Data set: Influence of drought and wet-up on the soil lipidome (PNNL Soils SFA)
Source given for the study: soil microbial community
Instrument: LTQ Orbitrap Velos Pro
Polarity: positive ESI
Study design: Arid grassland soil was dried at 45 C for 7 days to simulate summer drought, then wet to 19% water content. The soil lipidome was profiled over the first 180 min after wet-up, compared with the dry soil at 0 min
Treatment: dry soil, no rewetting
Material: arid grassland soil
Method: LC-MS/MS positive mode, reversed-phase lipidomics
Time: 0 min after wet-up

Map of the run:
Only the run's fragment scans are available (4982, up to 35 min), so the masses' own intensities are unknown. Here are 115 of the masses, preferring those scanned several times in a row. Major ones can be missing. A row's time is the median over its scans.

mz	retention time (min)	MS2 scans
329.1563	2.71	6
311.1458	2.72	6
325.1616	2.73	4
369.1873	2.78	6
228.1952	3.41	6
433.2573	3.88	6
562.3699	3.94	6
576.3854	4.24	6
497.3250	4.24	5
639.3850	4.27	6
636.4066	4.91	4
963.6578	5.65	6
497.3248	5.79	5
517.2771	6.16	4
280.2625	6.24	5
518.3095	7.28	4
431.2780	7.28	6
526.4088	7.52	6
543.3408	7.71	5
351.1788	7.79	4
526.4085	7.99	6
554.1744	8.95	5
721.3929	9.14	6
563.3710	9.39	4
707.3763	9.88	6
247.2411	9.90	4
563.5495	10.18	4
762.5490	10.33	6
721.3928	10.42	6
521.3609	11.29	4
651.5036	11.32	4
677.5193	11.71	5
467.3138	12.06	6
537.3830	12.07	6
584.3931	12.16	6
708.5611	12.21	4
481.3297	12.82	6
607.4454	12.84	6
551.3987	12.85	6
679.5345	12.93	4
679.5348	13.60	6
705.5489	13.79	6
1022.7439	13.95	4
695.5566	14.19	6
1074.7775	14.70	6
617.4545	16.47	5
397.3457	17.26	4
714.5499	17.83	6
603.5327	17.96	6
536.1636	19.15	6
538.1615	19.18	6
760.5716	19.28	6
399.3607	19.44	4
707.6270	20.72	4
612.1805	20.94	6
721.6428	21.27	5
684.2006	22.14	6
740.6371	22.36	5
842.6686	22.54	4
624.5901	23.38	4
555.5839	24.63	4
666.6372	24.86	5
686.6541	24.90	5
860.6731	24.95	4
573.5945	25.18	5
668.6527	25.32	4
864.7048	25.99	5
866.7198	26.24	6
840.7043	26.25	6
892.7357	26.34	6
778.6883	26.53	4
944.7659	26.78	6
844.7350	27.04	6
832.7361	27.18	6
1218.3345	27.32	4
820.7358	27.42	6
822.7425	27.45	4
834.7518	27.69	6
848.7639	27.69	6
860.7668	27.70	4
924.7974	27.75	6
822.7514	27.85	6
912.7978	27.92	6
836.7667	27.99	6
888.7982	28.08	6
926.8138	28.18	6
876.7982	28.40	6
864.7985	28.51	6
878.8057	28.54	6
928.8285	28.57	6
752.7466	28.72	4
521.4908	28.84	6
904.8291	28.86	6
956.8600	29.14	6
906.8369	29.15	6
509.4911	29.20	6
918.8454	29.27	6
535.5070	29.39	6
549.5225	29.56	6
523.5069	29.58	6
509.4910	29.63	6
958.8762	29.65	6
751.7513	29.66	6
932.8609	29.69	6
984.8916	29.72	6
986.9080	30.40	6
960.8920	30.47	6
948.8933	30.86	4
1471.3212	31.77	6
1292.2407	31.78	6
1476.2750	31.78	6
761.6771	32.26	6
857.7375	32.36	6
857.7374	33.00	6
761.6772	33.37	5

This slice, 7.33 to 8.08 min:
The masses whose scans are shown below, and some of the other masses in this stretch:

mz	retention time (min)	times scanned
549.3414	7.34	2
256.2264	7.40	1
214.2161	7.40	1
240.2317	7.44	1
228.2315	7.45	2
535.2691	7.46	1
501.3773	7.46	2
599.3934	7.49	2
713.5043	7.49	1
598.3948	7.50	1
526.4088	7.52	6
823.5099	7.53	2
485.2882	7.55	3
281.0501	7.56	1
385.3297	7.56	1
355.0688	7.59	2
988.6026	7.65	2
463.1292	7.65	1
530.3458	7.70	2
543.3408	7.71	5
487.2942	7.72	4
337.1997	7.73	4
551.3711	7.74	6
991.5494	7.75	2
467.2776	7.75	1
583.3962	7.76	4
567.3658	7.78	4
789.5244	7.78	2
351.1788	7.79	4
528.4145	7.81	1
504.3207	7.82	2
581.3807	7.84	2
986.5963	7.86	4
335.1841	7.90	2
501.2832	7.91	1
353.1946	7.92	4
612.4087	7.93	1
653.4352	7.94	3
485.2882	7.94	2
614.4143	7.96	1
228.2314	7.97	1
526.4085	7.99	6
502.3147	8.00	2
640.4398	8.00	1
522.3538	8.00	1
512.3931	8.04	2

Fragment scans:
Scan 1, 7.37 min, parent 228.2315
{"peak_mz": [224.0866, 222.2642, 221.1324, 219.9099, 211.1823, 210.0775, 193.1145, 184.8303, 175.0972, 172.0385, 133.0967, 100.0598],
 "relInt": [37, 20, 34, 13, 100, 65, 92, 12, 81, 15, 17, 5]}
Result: Tentative composition C14H30NO+. This scan alone may not settle the call. Some main peaks are unassigned, so the spectrum may be mixed.

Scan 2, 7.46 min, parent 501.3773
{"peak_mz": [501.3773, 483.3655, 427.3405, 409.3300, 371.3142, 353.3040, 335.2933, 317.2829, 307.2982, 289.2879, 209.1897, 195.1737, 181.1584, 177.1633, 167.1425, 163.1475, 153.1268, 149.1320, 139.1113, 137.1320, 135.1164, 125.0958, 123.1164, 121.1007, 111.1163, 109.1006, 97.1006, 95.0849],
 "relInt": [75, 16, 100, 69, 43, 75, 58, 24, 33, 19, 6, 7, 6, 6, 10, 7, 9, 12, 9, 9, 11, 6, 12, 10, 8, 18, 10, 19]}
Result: Best formula C28H52O7 as [M+H]+; not identified further.
Assigned peaks: 95.0849 = C7H11+; 97.1006 = C7H13+; 109.1006 = C8H13+; 111.1163 = C8H15+; 121.1007 = C9H13+; 123.1164 = C9H15+; 125.0958 = C8H13O+; 135.1164 = C10H15+; 137.1320 = C10H17+; 139.1113 = C9H15O+; 149.1320 = C11H17+; 153.1268 = C10H17O+; 163.1475 = C12H19+; 167.1425 = C11H19O+; 177.1633 = C13H21+; 181.1584 = C12H21O+; 195.1737 = C13H23O+; 209.1897 = C14H25O+; 289.2879 = C21H37+; 307.2982 = C21H39O+; 335.2933 = C22H39O2+; 353.3040 = C22H41O3+; 371.3142 = C22H43O4+; 409.3300 = C25H45O4+; 427.3405 = C25H47O5+; 483.3655 = C28H51O6+; 501.3773 = C28H53O7+ precursor

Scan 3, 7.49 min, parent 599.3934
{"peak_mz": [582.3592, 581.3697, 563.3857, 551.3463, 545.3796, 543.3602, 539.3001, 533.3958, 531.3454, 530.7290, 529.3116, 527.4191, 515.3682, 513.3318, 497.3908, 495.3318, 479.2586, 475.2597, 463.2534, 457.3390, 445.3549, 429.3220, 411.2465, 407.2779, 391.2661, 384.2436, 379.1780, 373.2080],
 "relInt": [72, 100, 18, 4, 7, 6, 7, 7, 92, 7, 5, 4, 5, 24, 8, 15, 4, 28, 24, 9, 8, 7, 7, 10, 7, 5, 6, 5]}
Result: Tentative composition C36H55O7+. This scan alone may not settle the call.

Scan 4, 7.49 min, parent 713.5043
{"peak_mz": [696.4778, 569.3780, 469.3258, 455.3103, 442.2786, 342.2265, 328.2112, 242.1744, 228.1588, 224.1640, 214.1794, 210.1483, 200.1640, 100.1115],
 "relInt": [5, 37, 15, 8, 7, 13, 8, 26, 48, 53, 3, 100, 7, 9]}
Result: Likely formula C37H65N3O9 ([M+NH4]+, ion C37H69N4O9+).
Assigned peaks: 100.1115 = C6H14N+; 200.1640 = C11H22NO2+; 210.1483 = C12H20NO2+; 224.1640 = C13H22NO2+; 228.1588 = C12H22NO3+; 242.1744 = C13H24NO3+; 328.2112 = C17H30NO5+; 342.2265 = C18H32NO5+; 442.2786 = C23H40NO7+; 455.3103 = C24H43N2O6+; 469.3258 = C25H45N2O6+; 569.3780 = C30H53N2O8+; 696.4778 = C37H66N3O9+
Structure candidates for C37H65N3O9 [M+NH4]+, most likely first: 0.06 CCC(C)C1C(=O)OC(C(C)C)C(=O)N(C)C(C(C)CC)C(=O)OC(C(C)C)C(=O)N(C)C(C(C)CC)C(=O)OC(CC(C)C)C(=O)N1C (in silico); 0.05 CCC(C)C1OC(=O)C(C(C)C)N(C)C(=O)C(C(C)CC)OC(=O)C(C(C)C)N(C)C(=O)C(C(C)CC)OC(=O)C(CC(C)C)N(C)C1=O; 0.03 CCC(C)C1OC(=O)C(C(C)CC)N(C)C(=O)C(C(C)C)OC(=O)C(C(C)CC)N(C)C(=O)C(C(C)C)OC(=O)C(C(C)CC)N(C)C1=O (in silico); 0.86 something else

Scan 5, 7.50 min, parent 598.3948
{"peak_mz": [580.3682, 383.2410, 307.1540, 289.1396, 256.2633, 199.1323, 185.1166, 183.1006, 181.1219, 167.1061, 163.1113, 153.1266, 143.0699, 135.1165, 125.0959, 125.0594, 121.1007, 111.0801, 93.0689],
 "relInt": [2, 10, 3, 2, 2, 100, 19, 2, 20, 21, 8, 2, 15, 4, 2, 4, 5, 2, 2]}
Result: [M+NH4]+ of C32H52O9, probably ADC toxin 1, CCC1CC2CCC(O2)C(C)C(=O)OC(CC)CC2CCC(O2)C(C)C(=O)OC(C)CC2CCC(O2)C(C)C(=O)O1.
Assigned peaks: 121.1007 = C9H13+; 135.1165 = C10H15+; 143.0699 = C7H11O3+; 163.1113 = C11H15O+; 167.1061 = C10H15O2+; 181.1219 = C11H17O2+; 185.1166 = C10H17O3+; 199.1323 = C11H19O3+; 383.2410 = C21H35O6+
Structure candidates for C32H52O9 [M+NH4]+, most likely first: 0.78 ADC toxin 1, CCC1CC2CCC(O2)C(C)C(=O)OC(CC)CC2CCC(O2)C(C)C(=O)OC(C)CC2CCC(O2)C(C)C(=O)O1; 0.22 something else

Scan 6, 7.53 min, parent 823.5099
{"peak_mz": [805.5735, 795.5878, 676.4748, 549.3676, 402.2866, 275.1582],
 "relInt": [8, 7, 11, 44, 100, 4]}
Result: Tentatively Ethylhexyl triazone, CCCCC(CC)COC(=O)c1ccc(Nc2nc(Nc3ccc(C(=O)OCC(CC)CCCC)cc3)nc(Nc3ccc(C(=O)OCC(CC)CCCC)cc3)n2)cc1 (C48H66N6O6, [M+H]+).
Assigned peaks: 676.4748 = C40H62N5O4+

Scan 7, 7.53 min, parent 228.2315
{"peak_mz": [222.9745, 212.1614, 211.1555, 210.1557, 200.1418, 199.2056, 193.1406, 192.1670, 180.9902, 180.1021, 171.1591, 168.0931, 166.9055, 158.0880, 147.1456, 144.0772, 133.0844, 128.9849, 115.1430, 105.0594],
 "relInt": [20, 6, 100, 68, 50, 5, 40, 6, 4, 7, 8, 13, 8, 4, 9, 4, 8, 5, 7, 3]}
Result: Tentative composition C14H30NO+. This scan alone may not settle the call. Some main peaks are unassigned, so the spectrum may be mixed.

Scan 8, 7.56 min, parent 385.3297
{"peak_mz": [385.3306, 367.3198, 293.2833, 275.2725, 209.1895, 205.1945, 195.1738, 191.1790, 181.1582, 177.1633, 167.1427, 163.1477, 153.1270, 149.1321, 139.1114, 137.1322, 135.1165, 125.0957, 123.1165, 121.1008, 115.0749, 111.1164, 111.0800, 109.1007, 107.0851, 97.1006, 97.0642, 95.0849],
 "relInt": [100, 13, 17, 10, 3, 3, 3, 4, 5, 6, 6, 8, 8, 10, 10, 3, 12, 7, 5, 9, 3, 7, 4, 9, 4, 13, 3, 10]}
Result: A weak lead: MG 20:1, C23H44O4, [M+H]+.
Assigned peaks: 95.0849 = C7H11+; 97.0642 = C6H9O+; 97.1006 = C7H13+; 107.0851 = C8H11+; 109.1007 = C8H13+; 111.0800 = C7H11O+; 111.1164 = C8H15+; 115.0749 = C6H11O2+; 121.1008 = C9H13+; 123.1165 = C9H15+; 125.0957 = C8H13O+; 135.1165 = C10H15+; 137.1322 = C10H17+; 139.1114 = C9H15O+; 149.1321 = C11H17+; 153.1270 = C10H17O+; 163.1477 = C12H19+; 167.1427 = C11H19O+; 177.1633 = C13H21+; 181.1582 = C12H21O+; 191.1790 = C14H23+; 195.1738 = C13H23O+; 205.1945 = C15H25+; 209.1895 = C14H25O+; 275.2725 = C20H35+; 293.2833 = C20H37O+; 367.3198 = C23H43O3+; 385.3306 = C23H45O4+ precursor

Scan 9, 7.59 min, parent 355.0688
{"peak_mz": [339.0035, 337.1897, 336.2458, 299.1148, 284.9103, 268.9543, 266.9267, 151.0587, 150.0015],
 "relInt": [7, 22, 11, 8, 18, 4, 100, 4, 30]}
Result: Reads as siloxane background ion. This scan alone may not settle the call.

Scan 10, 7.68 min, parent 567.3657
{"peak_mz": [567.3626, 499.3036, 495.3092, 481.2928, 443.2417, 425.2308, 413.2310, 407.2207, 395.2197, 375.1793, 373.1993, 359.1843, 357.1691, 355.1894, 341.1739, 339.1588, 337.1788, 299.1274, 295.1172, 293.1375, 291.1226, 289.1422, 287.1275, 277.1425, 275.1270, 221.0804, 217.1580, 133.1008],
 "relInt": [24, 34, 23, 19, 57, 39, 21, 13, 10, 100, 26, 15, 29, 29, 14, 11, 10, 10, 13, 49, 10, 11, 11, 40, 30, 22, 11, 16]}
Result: Composition C35H51O6+; not identified further.
Assigned peaks: 133.1008 = C10H13+; 217.1580 = C15H21O+; 221.0804 = C12H13O4+; 275.1270 = C16H19O4+; 277.1425 = C16H21O4+; 287.1275 = C17H19O4+; 289.1422 = C17H21O4+; 291.1226 = C16H19O5+; 293.1375 = C16H21O5+; 295.1172 = C15H19O6+; 299.1274 = C18H19O4+; 337.1788 = C22H25O3+; 339.1588 = C21H23O4+; 341.1739 = C21H25O4+; 355.1894 = C22H27O4+; 357.1691 = C21H25O5+; 359.1843 = C21H27O5+; 373.1993 = C22H29O5+; 375.1793 = C21H27O6+; 395.2197 = C25H31O4+; 407.2207 = C26H31O4+; 413.2310 = C25H33O5+; 425.2308 = C26H33O5+; 443.2417 = C26H35O6+; 481.2928 = C30H41O5+; 495.3092 = C31H43O5+; 499.3036 = C30H43O6+; 567.3626 = C35H51O6+ precursor

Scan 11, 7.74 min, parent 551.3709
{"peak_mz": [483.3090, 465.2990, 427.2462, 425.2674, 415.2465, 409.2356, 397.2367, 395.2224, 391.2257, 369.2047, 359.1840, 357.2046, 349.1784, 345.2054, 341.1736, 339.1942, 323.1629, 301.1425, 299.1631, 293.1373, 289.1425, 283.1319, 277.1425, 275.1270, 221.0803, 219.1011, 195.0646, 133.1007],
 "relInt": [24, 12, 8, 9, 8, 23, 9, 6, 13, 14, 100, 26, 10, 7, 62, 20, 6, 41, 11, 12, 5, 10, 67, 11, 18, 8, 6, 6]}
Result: Likely formula C35H50O5 ([M+H]+, ion C35H51O5+).
Assigned peaks: 133.1007 = C10H13+; 195.0646 = C10H11O4+; 219.1011 = C13H15O3+; 221.0803 = C12H13O4+; 275.1270 = C16H19O4+; 277.1425 = C16H21O4+; 283.1319 = C18H19O3+; 289.1425 = C17H21O4+; 293.1373 = C16H21O5+; 299.1631 = C19H23O3+; 301.1425 = C18H21O4+; 323.1629 = C21H23O3+; 339.1942 = C22H27O3+; 341.1736 = C21H25O4+; 345.2054 = C21H29O4+; 349.1784 = C23H25O3+; 357.2046 = C22H29O4+; 359.1840 = C21H27O5+; 369.2047 = C23H29O4+; 391.2257 = C26H31O3+; 397.2367 = C25H33O4+; 409.2356 = C26H33O4+; 415.2465 = C25H35O5+; 425.2674 = C27H37O4+; 427.2462 = C26H35O5+; 465.2990 = C30H41O4+; 483.3090 = C30H43O5+

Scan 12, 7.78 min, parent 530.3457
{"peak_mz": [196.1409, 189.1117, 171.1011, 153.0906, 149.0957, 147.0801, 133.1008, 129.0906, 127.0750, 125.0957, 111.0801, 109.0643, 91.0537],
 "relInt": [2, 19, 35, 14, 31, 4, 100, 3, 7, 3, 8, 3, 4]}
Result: Likely formula C31H44O6 ([M+NH4]+, ion C31H48NO6+).
Assigned peaks: 111.0801 = C7H11O+; 127.0750 = C7H11O2+; 133.1008 = C10H13+; 147.0801 = C10H11O+; 149.0957 = C10H13O+; 153.0906 = C9H13O2+; 171.1011 = C9H15O3+; 189.1117 = C9H17O4+

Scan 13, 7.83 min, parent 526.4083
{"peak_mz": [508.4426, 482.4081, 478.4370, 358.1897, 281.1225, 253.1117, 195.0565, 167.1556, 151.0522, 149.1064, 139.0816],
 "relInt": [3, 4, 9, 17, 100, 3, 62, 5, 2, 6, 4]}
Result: Composition C30H56NO6+; not identified further. This scan alone may not settle the call.

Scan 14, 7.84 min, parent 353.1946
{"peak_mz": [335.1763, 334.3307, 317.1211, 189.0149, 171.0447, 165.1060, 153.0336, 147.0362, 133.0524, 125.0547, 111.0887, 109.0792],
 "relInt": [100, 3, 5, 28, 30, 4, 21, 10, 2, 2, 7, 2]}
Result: Composition C19H29O6+; not identified further. This scan alone may not settle the call. Some main peaks are unassigned, so the spectrum may be mixed.

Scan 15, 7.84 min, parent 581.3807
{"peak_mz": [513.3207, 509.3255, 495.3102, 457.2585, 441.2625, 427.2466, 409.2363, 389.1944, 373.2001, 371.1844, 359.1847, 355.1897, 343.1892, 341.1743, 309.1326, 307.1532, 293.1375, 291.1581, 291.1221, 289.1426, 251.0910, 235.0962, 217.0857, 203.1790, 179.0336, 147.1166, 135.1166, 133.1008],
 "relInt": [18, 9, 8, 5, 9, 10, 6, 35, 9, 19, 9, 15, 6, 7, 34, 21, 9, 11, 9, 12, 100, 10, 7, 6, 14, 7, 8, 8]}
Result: Tentative composition C36H53O6+.
Assigned peaks: 133.1008 = C10H13+; 135.1166 = C10H15+; 147.1166 = C11H15+; 179.0336 = C9H7O4+; 203.1790 = C15H23+; 217.0857 = C13H13O3+; 235.0962 = C13H15O4+; 251.0910 = C13H15O5+; 289.1426 = C17H21O4+; 291.1221 = C16H19O5+; 291.1581 = C17H23O4+; 293.1375 = C16H21O5+; 307.1532 = C17H23O5+; 309.1326 = C16H21O6+; 341.1743 = C21H25O4+; 343.1892 = C21H27O4+; 355.1897 = C22H27O4+; 359.1847 = C21H27O5+; 371.1844 = C22H27O5+; 373.2001 = C22H29O5+; 389.1944 = C22H29O6+; 409.2363 = C26H33O4+; 427.2466 = C26H35O5+; 441.2625 = C27H37O5+; 457.2585 = C27H37O6+; 495.3102 = C31H43O5+; 509.3255 = C32H45O5+; 513.3207 = C31H45O6+

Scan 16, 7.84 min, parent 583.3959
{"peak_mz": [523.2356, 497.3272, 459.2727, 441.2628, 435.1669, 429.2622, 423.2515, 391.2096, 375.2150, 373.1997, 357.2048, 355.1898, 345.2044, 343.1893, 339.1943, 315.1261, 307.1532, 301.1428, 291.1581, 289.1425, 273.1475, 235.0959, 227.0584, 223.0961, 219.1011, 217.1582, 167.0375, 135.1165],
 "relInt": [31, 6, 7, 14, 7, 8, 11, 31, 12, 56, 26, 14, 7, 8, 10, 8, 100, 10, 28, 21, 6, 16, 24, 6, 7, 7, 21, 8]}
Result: Low-mass fragments fit 135.1165 C10H15+. No confident formula. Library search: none.

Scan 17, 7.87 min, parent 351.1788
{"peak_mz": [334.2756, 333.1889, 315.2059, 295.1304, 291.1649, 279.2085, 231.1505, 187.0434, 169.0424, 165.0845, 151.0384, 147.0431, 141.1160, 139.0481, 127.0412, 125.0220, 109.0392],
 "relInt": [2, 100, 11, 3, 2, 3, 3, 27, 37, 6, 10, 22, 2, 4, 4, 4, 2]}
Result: Composition C19H27O6+; not identified further. This scan alone may not settle the call. Some main peaks are unassigned, so the spectrum may be mixed.

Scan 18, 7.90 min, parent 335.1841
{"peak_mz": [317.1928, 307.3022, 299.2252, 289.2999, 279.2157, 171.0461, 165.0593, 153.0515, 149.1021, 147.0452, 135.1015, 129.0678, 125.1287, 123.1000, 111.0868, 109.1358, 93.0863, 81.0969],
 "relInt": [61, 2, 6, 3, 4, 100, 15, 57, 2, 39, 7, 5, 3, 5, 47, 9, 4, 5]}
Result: Composition C19H27O5+; not identified further. This ion alone may not settle the call. Some main peaks are unassigned, so the spectrum may be mixed.

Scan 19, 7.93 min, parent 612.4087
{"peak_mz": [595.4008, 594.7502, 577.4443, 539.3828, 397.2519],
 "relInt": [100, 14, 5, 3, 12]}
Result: Composition C33H58NO9+; not identified further. This scan alone may not settle the call. Some main peaks are unassigned, so the spectrum may be mixed.

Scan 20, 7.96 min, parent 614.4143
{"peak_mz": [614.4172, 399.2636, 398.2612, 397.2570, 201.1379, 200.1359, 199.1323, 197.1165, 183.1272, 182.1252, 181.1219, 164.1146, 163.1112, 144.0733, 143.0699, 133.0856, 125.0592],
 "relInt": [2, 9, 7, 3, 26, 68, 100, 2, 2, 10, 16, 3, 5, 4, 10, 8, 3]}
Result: Low-mass fragments fit 143.0699 C7H11O3+, 133.0856 C6H13O3+. No confident formula. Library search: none.

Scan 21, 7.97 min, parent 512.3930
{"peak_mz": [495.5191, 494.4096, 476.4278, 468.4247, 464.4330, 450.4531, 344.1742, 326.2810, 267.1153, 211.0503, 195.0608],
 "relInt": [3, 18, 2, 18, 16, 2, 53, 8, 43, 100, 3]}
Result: Tentative composition C29H54NO6+. This scan alone may not settle the call. Some main peaks are unassigned, so the spectrum may be mixed.

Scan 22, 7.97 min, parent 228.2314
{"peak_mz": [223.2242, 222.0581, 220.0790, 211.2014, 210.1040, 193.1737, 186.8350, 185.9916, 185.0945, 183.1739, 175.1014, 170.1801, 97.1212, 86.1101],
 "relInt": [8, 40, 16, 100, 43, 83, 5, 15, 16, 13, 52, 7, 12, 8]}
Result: Tentative composition C14H30NO+. Some main peaks are unassigned, so the spectrum may be mixed.

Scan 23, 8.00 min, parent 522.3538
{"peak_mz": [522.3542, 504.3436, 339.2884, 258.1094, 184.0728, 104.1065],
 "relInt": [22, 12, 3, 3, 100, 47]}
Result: Level 3: LPC 18:1 | C26H52NO7P | [M+H]+.
Assigned peaks: 104.1065 = C5H14NO+; 184.0728 = C5H15NO4P+; 504.3436 = C26H51NO6P+; 522.3542 = C26H53NO7P+ precursor

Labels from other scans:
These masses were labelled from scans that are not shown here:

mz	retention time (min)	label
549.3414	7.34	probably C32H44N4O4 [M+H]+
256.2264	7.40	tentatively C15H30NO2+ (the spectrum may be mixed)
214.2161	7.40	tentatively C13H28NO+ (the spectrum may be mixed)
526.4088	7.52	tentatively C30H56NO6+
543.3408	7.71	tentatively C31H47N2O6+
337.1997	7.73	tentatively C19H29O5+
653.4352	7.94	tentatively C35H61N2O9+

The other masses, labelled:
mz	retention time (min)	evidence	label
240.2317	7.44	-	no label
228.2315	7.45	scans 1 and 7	tentatively C14H30NO+ (the spectrum may be mixed)
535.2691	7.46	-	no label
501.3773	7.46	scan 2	probably C28H52O7 [M+H]+
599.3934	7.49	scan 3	tentatively C36H55O7+
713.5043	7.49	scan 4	probably C37H65N3O9 [M+NH4]+
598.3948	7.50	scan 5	likely ADC toxin 1, C32H52O9 [M+NH4]+
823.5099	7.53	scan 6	tentatively Ethylhexyl triazone, C48H66N6O6 [M+H]+, usually a lab contaminant
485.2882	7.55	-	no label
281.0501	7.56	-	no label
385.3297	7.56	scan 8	tentatively MG 20:1, C23H44O4 [M+H]+
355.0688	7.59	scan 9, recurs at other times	probably a siloxane background ion (perhaps background, or a peak's tail)
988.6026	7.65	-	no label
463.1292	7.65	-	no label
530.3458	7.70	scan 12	probably C31H44O6 [M+NH4]+
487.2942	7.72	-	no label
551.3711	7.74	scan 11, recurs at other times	probably C35H50O5 [M+H]+ (perhaps background, or a peak's tail)
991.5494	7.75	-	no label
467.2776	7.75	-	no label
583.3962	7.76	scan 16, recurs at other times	no label (perhaps background, or a peak's tail)
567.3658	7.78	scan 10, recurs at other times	C35H51O6+ (perhaps background, or a peak's tail)
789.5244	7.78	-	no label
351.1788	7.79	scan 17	probably C19H27O6+ (the spectrum may be mixed)
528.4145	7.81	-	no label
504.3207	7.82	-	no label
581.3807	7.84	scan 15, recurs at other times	tentatively C36H53O6+ (perhaps background, or a peak's tail)
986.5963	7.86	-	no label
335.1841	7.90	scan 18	probably C19H27O5+ (the spectrum may be mixed)
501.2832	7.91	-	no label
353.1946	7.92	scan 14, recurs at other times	probably C19H29O6+ (the spectrum may be mixed) (perhaps background, or a peak's tail)
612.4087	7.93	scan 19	probably C33H58NO9+ (the spectrum may be mixed)
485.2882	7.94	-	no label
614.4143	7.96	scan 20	no label
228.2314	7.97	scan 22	tentatively C14H30NO+ (the spectrum may be mixed)
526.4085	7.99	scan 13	probably C30H56NO6+
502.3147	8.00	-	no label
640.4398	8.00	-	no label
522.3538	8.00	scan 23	LPC 18:1, C26H52NO7P [M+H]+
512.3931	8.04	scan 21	tentatively C29H54NO6+ (the spectrum may be mixed)